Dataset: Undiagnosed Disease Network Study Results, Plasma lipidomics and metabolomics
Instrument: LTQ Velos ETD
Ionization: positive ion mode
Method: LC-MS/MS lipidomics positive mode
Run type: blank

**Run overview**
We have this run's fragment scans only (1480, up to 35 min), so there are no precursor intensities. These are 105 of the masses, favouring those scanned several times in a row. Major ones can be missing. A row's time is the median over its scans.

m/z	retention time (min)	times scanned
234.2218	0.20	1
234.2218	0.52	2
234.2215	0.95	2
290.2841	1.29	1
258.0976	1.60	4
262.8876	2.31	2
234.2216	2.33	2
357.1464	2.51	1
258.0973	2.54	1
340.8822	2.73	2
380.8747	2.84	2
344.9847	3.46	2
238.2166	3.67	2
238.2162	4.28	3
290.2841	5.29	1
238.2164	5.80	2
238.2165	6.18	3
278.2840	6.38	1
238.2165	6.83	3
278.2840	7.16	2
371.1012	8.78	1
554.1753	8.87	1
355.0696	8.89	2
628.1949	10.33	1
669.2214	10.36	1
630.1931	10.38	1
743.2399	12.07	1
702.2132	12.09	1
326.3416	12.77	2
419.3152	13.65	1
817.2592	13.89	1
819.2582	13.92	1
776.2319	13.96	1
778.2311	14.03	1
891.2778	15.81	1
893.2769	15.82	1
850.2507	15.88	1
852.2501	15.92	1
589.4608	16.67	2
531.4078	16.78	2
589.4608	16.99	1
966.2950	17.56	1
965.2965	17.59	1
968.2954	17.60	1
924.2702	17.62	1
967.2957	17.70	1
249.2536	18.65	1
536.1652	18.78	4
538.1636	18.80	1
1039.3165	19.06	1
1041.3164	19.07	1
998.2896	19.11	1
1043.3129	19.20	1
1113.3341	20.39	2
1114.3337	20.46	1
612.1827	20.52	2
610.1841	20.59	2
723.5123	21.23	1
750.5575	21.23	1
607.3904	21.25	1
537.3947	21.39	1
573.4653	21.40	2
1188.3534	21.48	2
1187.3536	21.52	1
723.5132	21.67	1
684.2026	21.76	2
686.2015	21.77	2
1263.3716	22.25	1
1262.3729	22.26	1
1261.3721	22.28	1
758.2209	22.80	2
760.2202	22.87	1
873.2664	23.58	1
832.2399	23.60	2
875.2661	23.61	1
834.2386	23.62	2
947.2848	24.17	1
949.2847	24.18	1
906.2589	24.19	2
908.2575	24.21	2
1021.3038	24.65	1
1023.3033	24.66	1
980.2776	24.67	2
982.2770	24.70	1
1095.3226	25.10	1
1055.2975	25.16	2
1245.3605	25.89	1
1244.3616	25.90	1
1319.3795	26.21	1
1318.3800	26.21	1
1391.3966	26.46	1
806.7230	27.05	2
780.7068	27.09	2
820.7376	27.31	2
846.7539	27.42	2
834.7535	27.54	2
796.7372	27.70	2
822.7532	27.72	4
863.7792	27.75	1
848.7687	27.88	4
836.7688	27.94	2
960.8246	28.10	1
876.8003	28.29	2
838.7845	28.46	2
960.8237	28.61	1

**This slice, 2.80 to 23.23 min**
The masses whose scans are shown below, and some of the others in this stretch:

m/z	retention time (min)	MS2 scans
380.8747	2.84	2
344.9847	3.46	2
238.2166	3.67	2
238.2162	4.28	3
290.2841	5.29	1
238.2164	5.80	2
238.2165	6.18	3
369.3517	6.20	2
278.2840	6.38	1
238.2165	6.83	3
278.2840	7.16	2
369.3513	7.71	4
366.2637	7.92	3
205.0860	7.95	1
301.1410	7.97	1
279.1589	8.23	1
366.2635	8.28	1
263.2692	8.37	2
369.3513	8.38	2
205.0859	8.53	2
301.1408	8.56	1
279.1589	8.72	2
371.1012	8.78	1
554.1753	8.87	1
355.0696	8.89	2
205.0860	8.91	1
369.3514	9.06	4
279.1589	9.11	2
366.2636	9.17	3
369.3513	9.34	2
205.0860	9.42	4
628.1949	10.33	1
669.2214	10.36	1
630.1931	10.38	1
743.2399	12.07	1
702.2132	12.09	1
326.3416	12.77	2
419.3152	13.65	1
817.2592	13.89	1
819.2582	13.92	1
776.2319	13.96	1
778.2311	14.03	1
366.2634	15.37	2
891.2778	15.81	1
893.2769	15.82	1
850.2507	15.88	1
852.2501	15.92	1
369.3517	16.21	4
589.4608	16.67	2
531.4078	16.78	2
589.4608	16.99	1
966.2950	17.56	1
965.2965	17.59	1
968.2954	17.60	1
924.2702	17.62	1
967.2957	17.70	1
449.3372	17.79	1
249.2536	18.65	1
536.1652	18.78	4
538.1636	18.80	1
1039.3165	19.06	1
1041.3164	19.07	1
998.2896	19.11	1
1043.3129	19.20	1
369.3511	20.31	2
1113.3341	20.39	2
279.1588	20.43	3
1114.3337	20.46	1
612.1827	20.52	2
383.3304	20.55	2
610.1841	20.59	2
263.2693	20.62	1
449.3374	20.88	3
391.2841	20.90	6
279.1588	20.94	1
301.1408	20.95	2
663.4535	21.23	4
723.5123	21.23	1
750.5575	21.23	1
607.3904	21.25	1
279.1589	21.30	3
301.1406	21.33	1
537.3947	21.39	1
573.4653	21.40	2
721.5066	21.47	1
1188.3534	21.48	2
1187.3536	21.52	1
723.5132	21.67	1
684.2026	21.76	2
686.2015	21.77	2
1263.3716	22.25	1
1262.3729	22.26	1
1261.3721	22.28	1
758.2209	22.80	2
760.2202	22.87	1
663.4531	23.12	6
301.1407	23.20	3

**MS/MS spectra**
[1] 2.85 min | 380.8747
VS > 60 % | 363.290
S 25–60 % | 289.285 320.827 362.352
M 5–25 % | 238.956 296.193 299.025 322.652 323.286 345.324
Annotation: Reads as inorganic or metal-containing ion. This scan alone may not settle the call.

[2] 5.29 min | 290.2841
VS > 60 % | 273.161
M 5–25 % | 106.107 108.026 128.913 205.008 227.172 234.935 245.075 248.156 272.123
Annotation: Best ion formula, uncertain: C20H36N+. Much of the strong signal is not assigned to this ion.

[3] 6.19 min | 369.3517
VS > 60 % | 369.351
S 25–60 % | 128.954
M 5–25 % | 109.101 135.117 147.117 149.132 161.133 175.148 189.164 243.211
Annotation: Tentatively Cholesterol, CC(C)CCCC(C)C1CCC2C3CC=C4CC(O)CCC4(C)C3CCC12C (C27H46O, [M+H-H2O]+). Likely class: Steroids and steroid derivatives.
Fragment ions: m/z 109.101 C8H13+ | m/z 135.117 C10H15+ | m/z 147.117 C11H15+ | m/z 149.132 C11H17+ | m/z 161.133 C12H17+ | m/z 175.148 C13H19+ | m/z 189.164 C14H21+ | m/z 243.211 C18H27+ | m/z 369.351 C27H45+ (precursor)
Ranked candidates for C27H46O [M+H-H2O]+: Cholesterol, CC(C)CCCC(C)C1CCC2C3CC=C4CC(O)CCC4(C)C3CCC12C, p=0.59 | none of these, p=0.41

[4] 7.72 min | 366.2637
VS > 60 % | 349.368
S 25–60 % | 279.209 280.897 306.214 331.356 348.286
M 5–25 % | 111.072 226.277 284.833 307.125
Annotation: Best ion formula, uncertain: C21H36NO4+. Much of the strong signal is not assigned to this ion.

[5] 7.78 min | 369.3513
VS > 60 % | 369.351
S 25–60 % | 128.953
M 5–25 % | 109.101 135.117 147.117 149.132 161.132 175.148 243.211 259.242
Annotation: Tentatively Cholesterol, CC(C)CCCC(C)C1CCC2C3CC=C4CC(O)CCC4(C)C3CCC12C (C27H46O, [M+H-H2O]+). Likely class: Steroids and steroid derivatives.
Fragment ions: m/z 109.101 C8H13+ | m/z 135.117 C10H15+ | m/z 147.117 C11H15+ | m/z 149.132 C11H17+ | m/z 161.132 C12H17+ | m/z 175.148 C13H19+ | m/z 243.211 C18H27+ | m/z 259.242 C19H31+ | m/z 369.351 C27H45+ (precursor)
Ranked candidates for C27H46O [M+H-H2O]+: Cholesterol, CC(C)CCCC(C)C1CCC2C3CC=C4CC(O)CCC4(C)C3CCC12C, p=0.60 | none of these, p=0.40

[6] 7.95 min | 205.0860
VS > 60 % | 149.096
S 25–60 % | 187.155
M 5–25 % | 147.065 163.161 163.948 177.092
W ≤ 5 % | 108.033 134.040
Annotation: Best ion formula, uncertain: C12H13O3+. This scan alone may not settle the call.
Fragment ions: m/z 149.096 C10H13O+ loss of C2O2 | m/z 177.092 C11H13O2+ loss of CO

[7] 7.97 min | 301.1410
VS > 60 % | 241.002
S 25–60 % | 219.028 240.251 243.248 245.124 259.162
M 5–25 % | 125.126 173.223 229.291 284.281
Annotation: Ion formula C16H22NaO4+; adduct and structure open. Another ion of the same compound would help confirm this. Much of the strong signal is not assigned to this ion.

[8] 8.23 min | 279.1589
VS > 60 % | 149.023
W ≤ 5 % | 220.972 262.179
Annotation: Likely formula C16H22O4 ([M+H]+, ion C16H23O4+). Likely class: Benzene and substituted derivatives. This scan alone may not settle the call.
Fragment ions: m/z 149.023 C8H5O3+
Ranked candidates for C16H22O4 [M+H]+: Diisobutyl phthalate, CC(C)COC(=O)c1ccccc1C(=O)OCC(C)C, p=0.27 | Octyl hydrogen phthalate, CCCCCCCCOC(=O)c1ccccc1C(=O)O, p=0.05 | Dibutyl phthalate, CCCCOC(=O)c1ccccc1C(=O)OCCCC, p=0.05 | none of these, p=0.63

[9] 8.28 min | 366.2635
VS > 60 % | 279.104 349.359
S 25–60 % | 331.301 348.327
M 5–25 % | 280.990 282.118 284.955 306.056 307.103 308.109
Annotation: Best ion formula, uncertain: C21H36NO4+. Much of the strong signal is not assigned to this ion.

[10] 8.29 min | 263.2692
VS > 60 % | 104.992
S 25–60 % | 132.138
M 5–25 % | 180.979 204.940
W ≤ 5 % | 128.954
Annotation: Best ion formula, uncertain: C14H35N2O2+. This scan alone may not settle the call. Much of the strong signal is not assigned to this ion.

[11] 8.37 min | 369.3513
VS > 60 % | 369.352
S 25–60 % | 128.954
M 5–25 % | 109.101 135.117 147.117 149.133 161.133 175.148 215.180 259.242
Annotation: Tentatively Cholesterol, CC(C)CCCC(C)C1CCC2C3CC=C4CC(O)CCC4(C)C3CCC12C (C27H46O, [M+H-H2O]+). Likely class: Steroids and steroid derivatives.
Fragment ions: m/z 109.101 C8H13+ | m/z 135.117 C10H15+ | m/z 147.117 C11H15+ | m/z 149.133 C11H17+ | m/z 161.133 C12H17+ | m/z 175.148 C13H19+ | m/z 215.180 C16H23+ | m/z 259.242 C19H31+ | m/z 369.352 C27H45+ (precursor)
Ranked candidates for C27H46O [M+H-H2O]+: Cholesterol, CC(C)CCCC(C)C1CCC2C3CC=C4CC(O)CCC4(C)C3CCC12C, p=0.59 | none of these, p=0.41

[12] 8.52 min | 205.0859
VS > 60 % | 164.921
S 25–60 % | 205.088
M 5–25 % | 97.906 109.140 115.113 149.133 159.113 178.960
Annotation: Reads as inorganic or metal-containing ion. This scan alone may not settle the call.

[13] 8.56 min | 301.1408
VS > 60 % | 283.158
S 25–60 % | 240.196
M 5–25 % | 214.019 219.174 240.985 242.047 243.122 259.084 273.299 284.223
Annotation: Best ion formula, uncertain: C16H22NaO4+. This scan alone may not settle the call. Much of the strong signal is not assigned to this ion.

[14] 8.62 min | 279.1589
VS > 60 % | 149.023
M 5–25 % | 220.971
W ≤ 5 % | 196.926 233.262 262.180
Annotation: Likely formula C16H22O4 ([M+H]+, ion C16H23O4+). Likely class: Benzene and substituted derivatives.
Fragment ions: m/z 149.023 C8H5O3+

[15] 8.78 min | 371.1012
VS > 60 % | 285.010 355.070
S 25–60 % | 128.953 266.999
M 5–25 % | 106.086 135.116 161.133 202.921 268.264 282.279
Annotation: Reads as siloxane background ion.

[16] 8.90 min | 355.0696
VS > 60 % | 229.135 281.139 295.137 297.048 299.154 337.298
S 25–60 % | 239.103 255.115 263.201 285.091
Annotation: Reads as siloxane background ion. This scan alone may not settle the call.

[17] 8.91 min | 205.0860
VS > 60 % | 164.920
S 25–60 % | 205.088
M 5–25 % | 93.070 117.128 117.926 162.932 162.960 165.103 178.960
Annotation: Reads as inorganic or metal-containing ion.

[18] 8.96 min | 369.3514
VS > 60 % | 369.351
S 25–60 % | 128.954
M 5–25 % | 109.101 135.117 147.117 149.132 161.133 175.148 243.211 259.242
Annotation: Tentatively Cholesterol, CC(C)CCCC(C)C1CCC2C3CC=C4CC(O)CCC4(C)C3CCC12C (C27H46O, [M+H-H2O]+). Likely class: Steroids and steroid derivatives.
Fragment ions: m/z 109.101 C8H13+ | m/z 135.117 C10H15+ | m/z 147.117 C11H15+ | m/z 149.132 C11H17+ | m/z 161.133 C12H17+ | m/z 175.148 C13H19+ | m/z 243.211 C18H27+ | m/z 259.242 C19H31+ | m/z 369.351 C27H45+ (precursor)
Ranked candidates for C27H46O [M+H-H2O]+: Cholesterol, CC(C)CCCC(C)C1CCC2C3CC=C4CC(O)CCC4(C)C3CCC12C, p=0.60 | none of these, p=0.40

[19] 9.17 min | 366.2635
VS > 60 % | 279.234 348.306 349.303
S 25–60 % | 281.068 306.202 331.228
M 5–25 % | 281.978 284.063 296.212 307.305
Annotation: Best ion formula, uncertain: C21H36NO4+. Much of the strong signal is not assigned to this ion.

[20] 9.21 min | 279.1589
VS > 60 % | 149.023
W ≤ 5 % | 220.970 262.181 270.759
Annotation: Likely formula C16H22O4 ([M+H]+, ion C16H23O4+). Likely class: Benzene and substituted derivatives. This scan alone may not settle the call.
Fragment ions: m/z 149.023 C8H5O3+
Ranked candidates for C16H22O4 [M+H]+: Diisobutyl phthalate, CC(C)COC(=O)c1ccccc1C(=O)OCC(C)C, p=0.23 | Dibutyl phthalate, CCCCOC(=O)c1ccccc1C(=O)OCCCC, p=0.05 | Octyl hydrogen phthalate, CCCCCCCCOC(=O)c1ccccc1C(=O)O, p=0.05 | none of these, p=0.67

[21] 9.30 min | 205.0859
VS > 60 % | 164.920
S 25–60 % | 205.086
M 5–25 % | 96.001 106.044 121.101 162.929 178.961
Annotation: Reads as inorganic or metal-containing ion. This scan alone may not settle the call.

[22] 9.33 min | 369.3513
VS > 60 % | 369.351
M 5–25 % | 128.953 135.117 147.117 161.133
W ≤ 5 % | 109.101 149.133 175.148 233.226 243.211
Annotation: Tentatively Cholesterol, CC(C)CCCC(C)C1CCC2C3CC=C4CC(O)CCC4(C)C3CCC12C (C27H46O, [M+H-H2O]+). Likely class: Steroids and steroid derivatives.
Fragment ions: m/z 109.101 C8H13+ | m/z 135.117 C10H15+ | m/z 147.117 C11H15+ | m/z 149.133 C11H17+ | m/z 161.133 C12H17+ | m/z 175.148 C13H19+ | m/z 233.226 C17H29+ | m/z 243.211 C18H27+ | m/z 369.351 C27H45+ (precursor)
Ranked candidates for C27H46O [M+H-H2O]+: Cholesterol, CC(C)CCCC(C)C1CCC2C3CC=C4CC(O)CCC4(C)C3CCC12C, p=0.59 | none of these, p=0.41

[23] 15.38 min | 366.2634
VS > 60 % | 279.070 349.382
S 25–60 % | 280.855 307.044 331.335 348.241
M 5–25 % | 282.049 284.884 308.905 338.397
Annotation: Best ion formula, uncertain: C21H36NO4+. Much of the strong signal is not assigned to this ion.

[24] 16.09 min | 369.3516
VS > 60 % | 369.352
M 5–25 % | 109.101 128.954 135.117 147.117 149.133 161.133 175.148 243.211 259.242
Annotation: Tentatively Cholesterol, CC(C)CCCC(C)C1CCC2C3CC=C4CC(O)CCC4(C)C3CCC12C (C27H46O, [M+H-H2O]+). Likely class: Steroids and steroid derivatives.
Fragment ions: m/z 109.101 C8H13+ | m/z 135.117 C10H15+ | m/z 147.117 C11H15+ | m/z 149.133 C11H17+ | m/z 161.133 C12H17+ | m/z 175.148 C13H19+ | m/z 243.211 C18H27+ | m/z 259.242 C19H31+ | m/z 369.352 C27H45+ (precursor)
Ranked candidates for C27H46O [M+H-H2O]+: Cholesterol, CC(C)CCCC(C)C1CCC2C3CC=C4CC(O)CCC4(C)C3CCC12C, p=0.60 | none of these, p=0.40

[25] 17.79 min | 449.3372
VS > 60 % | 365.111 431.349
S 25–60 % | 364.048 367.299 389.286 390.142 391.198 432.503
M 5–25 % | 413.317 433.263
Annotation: Best ion formula, uncertain: C26H45N2O4+. Much of the strong signal is not assigned to this ion.

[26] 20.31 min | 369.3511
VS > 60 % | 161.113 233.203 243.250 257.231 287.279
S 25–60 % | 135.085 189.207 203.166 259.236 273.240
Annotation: Ion formula C27H45+; adduct and structure open. This scan alone may not settle the call. Much of the strong signal is not assigned to this ion.

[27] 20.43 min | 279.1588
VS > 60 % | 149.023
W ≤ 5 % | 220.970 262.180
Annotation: Likely formula C16H22O4 ([M+H]+, ion C16H23O4+). Likely class: Benzene and substituted derivatives.
Fragment ions: m/z 149.023 C8H5O3+

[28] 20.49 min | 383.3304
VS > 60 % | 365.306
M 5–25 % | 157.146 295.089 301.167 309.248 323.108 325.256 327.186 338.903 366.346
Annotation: Best ion formula, uncertain: C27H43O+. This scan alone may not settle the call. Much of the strong signal is not assigned to this ion.

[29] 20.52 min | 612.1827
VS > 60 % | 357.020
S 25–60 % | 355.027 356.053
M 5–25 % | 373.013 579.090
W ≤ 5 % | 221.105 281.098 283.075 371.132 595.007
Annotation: Reads as siloxane background ion. This scan alone may not settle the call.

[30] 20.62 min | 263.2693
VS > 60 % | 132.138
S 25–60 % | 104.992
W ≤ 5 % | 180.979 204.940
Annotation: Best ion formula, uncertain: C14H35N2O2+. This scan alone may not settle the call.
Fragment ions: m/z 132.138 C7H18NO+

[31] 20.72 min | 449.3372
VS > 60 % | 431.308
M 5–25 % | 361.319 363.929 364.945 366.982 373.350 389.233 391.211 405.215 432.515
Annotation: Best ion formula, uncertain: C26H45N2O4+. This scan alone may not settle the call. Much of the strong signal is not assigned to this ion.

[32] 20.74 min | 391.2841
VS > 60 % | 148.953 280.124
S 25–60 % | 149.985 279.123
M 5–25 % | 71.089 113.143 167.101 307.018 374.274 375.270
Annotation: Best ion formula, uncertain: C24H39O4+. Much of the strong signal is not assigned to this ion.

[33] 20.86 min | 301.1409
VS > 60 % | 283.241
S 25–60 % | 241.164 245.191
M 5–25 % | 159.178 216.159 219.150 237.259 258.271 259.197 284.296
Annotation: Ion formula C16H22NaO4+; adduct and structure open. Another ion of the same compound would help confirm this. Much of the strong signal is not assigned to this ion.

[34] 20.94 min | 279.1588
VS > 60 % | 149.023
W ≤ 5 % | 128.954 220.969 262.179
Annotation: Likely formula C16H22O4 ([M+H]+, ion C16H23O4+). Likely class: Benzene and substituted derivatives. This scan alone may not settle the call.
Fragment ions: m/z 149.023 C8H5O3+

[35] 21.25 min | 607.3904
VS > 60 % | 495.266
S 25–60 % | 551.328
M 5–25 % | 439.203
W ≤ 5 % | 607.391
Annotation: Likely formula C38H55O4P ([M+H]+, ion C38H56O4P+). Likely class: Organic phosphoric acids and derivatives.
Fragment ions: m/z 439.203 C26H32O4P+ | m/z 495.266 C30H40O4P+ | m/z 551.328 C34H48O4P+ loss of C4H8 | m/z 607.391 C38H56O4P+ (precursor)
Ranked candidates for C38H55O4P [M+H]+: CC(C)(C)c1ccc(OP(=O)(Oc2ccc(C(C)(C)C)cc2C(C)(C)C)Oc2ccc(C(C)(C)C)cc2C(C)(C)C)cc1 (in silico), p=0.16 | (2-tert-butylphenyl) bis(2,4-ditert-butylphenyl) phosphate, CC(C)(C)c1ccc(OP(=O)(Oc2ccccc2C(C)(C)C)Oc2ccc(C(C)(C)C)cc2C(C)(C)C)c(C(C)(C)C)c1, p=0.04 | none of these, p=0.80

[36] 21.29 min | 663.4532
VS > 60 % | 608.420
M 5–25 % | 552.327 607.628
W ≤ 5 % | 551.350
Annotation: Ion formula C42H64O4P+; adduct and structure open. This scan alone may not settle the call.

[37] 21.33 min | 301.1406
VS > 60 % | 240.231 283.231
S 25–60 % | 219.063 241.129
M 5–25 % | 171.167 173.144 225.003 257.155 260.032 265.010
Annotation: Ion formula C16H22NaO4+; adduct and structure open. Another ion of the same compound would help confirm this. Much of the strong signal is not assigned to this ion.

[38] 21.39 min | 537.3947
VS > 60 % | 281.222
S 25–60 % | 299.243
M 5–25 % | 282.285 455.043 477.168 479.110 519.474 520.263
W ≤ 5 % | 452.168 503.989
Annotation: Best ion formula, uncertain: C35H53O4+. This scan alone may not settle the call.

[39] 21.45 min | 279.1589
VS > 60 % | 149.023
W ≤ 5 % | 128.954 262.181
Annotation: Likely formula C16H22O4 ([M+H]+, ion C16H23O4+). Likely class: Benzene and substituted derivatives.
Fragment ions: m/z 149.023 C8H5O3+

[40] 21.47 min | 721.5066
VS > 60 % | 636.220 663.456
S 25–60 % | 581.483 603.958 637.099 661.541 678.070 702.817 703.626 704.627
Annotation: Best ion formula, uncertain: C38H73O12+. This scan alone may not settle the call.

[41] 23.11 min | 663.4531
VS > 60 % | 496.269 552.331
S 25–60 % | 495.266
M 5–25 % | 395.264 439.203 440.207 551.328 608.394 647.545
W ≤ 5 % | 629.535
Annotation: Likely Tris(2,4-di-tert-butylphenyl)phosphate, CC(C)(C)c1ccc(OP(=O)(Oc2ccc(C(C)(C)C)cc2C(C)(C)C)Oc2ccc(C(C)(C)C)cc2C(C)(C)C)c(C(C)(C)C)c1 (C42H63O4P, [M+H]+).

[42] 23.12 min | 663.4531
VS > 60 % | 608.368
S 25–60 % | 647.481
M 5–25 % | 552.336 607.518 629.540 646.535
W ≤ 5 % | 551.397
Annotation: Ion formula C42H64O4P+; adduct and structure open. This scan alone may not settle the call. Much of the strong signal is not assigned to this ion.

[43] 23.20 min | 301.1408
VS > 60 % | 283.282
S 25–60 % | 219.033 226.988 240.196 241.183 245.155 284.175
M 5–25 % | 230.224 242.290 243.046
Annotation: Ion formula C16H22NaO4+; adduct and structure open. Another ion of the same compound would help confirm this. Much of the strong signal is not assigned to this ion.

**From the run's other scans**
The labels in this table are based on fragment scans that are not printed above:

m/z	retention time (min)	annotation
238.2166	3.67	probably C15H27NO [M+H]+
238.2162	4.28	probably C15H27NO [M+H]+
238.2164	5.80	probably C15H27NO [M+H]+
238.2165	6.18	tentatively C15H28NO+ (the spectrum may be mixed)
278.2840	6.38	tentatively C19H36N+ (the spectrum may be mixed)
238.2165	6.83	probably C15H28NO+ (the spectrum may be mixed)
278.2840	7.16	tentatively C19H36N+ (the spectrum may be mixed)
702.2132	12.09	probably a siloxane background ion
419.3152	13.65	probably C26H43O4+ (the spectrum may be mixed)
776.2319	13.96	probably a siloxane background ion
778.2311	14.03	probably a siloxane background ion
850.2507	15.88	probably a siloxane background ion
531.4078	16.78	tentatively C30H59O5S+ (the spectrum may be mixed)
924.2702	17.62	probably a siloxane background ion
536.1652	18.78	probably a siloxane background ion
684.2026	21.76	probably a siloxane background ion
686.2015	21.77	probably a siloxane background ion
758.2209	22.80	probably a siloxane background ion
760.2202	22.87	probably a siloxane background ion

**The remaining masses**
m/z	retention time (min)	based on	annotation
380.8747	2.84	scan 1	probably an inorganic or metal-containing ion
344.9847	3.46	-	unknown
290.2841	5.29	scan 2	tentatively C20H36N+ (the spectrum may be mixed)
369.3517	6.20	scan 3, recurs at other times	tentatively Cholesterol, C27H46O [M+H-H2O]+ (perhaps background, or a peak's tail)
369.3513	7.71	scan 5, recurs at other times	tentatively Cholesterol, C27H46O [M+H-H2O]+ (perhaps background, or a peak's tail)
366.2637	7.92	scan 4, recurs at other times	tentatively C21H36NO4+ (the spectrum may be mixed) (perhaps background, or a peak's tail)
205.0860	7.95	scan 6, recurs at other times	tentatively C12H13O3+ (perhaps background, or a peak's tail)
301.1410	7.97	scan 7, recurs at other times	probably C16H22NaO4+ (the spectrum may be mixed) (perhaps background, or a peak's tail)
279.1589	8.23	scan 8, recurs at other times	probably C16H22O4 [M+H]+ (perhaps background, or a peak's tail)
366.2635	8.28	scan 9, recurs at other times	tentatively C21H36NO4+ (the spectrum may be mixed) (perhaps background, or a peak's tail)
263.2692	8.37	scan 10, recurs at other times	tentatively C14H35N2O2+ (the spectrum may be mixed) (perhaps background, or a peak's tail)
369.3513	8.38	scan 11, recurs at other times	tentatively Cholesterol, C27H46O [M+H-H2O]+ (perhaps background, or a peak's tail)
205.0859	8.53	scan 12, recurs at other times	probably an inorganic or metal-containing ion (perhaps background, or a peak's tail)
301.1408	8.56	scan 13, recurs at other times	tentatively C16H22NaO4+ (the spectrum may be mixed) (perhaps background, or a peak's tail)
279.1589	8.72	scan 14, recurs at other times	probably C16H22O4 [M+H]+ (perhaps background, or a peak's tail)
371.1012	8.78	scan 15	probably a siloxane background ion
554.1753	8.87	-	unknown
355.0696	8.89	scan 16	probably a siloxane background ion
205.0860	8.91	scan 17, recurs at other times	probably an inorganic or metal-containing ion (perhaps background, or a peak's tail)
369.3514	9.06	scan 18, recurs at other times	tentatively Cholesterol, C27H46O [M+H-H2O]+ (perhaps background, or a peak's tail)
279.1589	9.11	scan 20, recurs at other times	probably C16H22O4 [M+H]+ (perhaps background, or a peak's tail)
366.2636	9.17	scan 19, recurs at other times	tentatively C21H36NO4+ (the spectrum may be mixed) (perhaps background, or a peak's tail)
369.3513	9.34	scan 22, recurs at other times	tentatively Cholesterol, C27H46O [M+H-H2O]+ (perhaps background, or a peak's tail)
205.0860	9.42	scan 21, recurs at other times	probably an inorganic or metal-containing ion (perhaps background, or a peak's tail)
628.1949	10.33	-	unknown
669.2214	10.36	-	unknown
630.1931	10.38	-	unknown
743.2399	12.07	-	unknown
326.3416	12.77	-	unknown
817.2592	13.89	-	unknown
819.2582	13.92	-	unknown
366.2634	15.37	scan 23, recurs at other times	tentatively C21H36NO4+ (the spectrum may be mixed) (perhaps background, or a peak's tail)
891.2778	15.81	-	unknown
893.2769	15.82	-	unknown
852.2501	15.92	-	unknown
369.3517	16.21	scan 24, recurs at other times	tentatively Cholesterol, C27H46O [M+H-H2O]+ (perhaps background, or a peak's tail)
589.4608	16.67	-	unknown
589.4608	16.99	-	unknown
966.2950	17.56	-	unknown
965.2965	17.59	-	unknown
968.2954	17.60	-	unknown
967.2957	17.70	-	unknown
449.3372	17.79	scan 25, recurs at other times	tentatively C26H45N2O4+ (the spectrum may be mixed) (perhaps background, or a peak's tail)
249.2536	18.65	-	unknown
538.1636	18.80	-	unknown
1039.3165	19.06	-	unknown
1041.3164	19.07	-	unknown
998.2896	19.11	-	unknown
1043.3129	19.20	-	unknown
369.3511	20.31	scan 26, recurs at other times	probably C27H45+ (the spectrum may be mixed) (perhaps background, or a peak's tail)
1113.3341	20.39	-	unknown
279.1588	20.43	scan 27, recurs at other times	probably C16H22O4 [M+H]+ (perhaps background, or a peak's tail)
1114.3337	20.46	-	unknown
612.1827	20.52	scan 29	probably a siloxane background ion
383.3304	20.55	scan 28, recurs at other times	tentatively C27H43O+ (the spectrum may be mixed) (perhaps background, or a peak's tail)
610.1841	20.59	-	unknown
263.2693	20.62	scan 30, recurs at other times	tentatively C14H35N2O2+ (perhaps background, or a peak's tail)
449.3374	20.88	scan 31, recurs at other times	tentatively C26H45N2O4+ (the spectrum may be mixed) (perhaps background, or a peak's tail)
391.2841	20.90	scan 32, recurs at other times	tentatively C24H39O4+ (the spectrum may be mixed) (perhaps background, or a peak's tail)
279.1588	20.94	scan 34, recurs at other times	probably C16H22O4 [M+H]+ (perhaps background, or a peak's tail)
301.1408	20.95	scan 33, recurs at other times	probably C16H22NaO4+ (the spectrum may be mixed) (perhaps background, or a peak's tail)
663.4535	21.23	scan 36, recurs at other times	probably C42H64O4P+ (perhaps background, or a peak's tail)
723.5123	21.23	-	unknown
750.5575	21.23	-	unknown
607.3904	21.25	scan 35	probably C38H55O4P [M+H]+
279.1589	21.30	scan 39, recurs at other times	probably C16H22O4 [M+H]+ (perhaps background, or a peak's tail)
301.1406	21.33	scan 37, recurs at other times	probably C16H22NaO4+ (the spectrum may be mixed) (perhaps background, or a peak's tail)
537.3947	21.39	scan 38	tentatively C35H53O4+
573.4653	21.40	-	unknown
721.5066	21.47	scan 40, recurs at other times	tentatively C38H73O12+ (perhaps background, or a peak's tail)
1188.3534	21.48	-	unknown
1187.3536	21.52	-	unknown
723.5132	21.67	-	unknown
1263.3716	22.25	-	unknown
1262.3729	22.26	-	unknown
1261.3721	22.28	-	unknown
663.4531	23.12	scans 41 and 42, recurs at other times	likely Tris(2,4-di-tert-butylphenyl)phosphate, C42H63O4P [M+H]+, usually a lab contaminant (perhaps background, or a peak's tail)
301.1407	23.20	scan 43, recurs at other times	probably C16H22NaO4+ (the spectrum may be mixed) (perhaps background, or a peak's tail)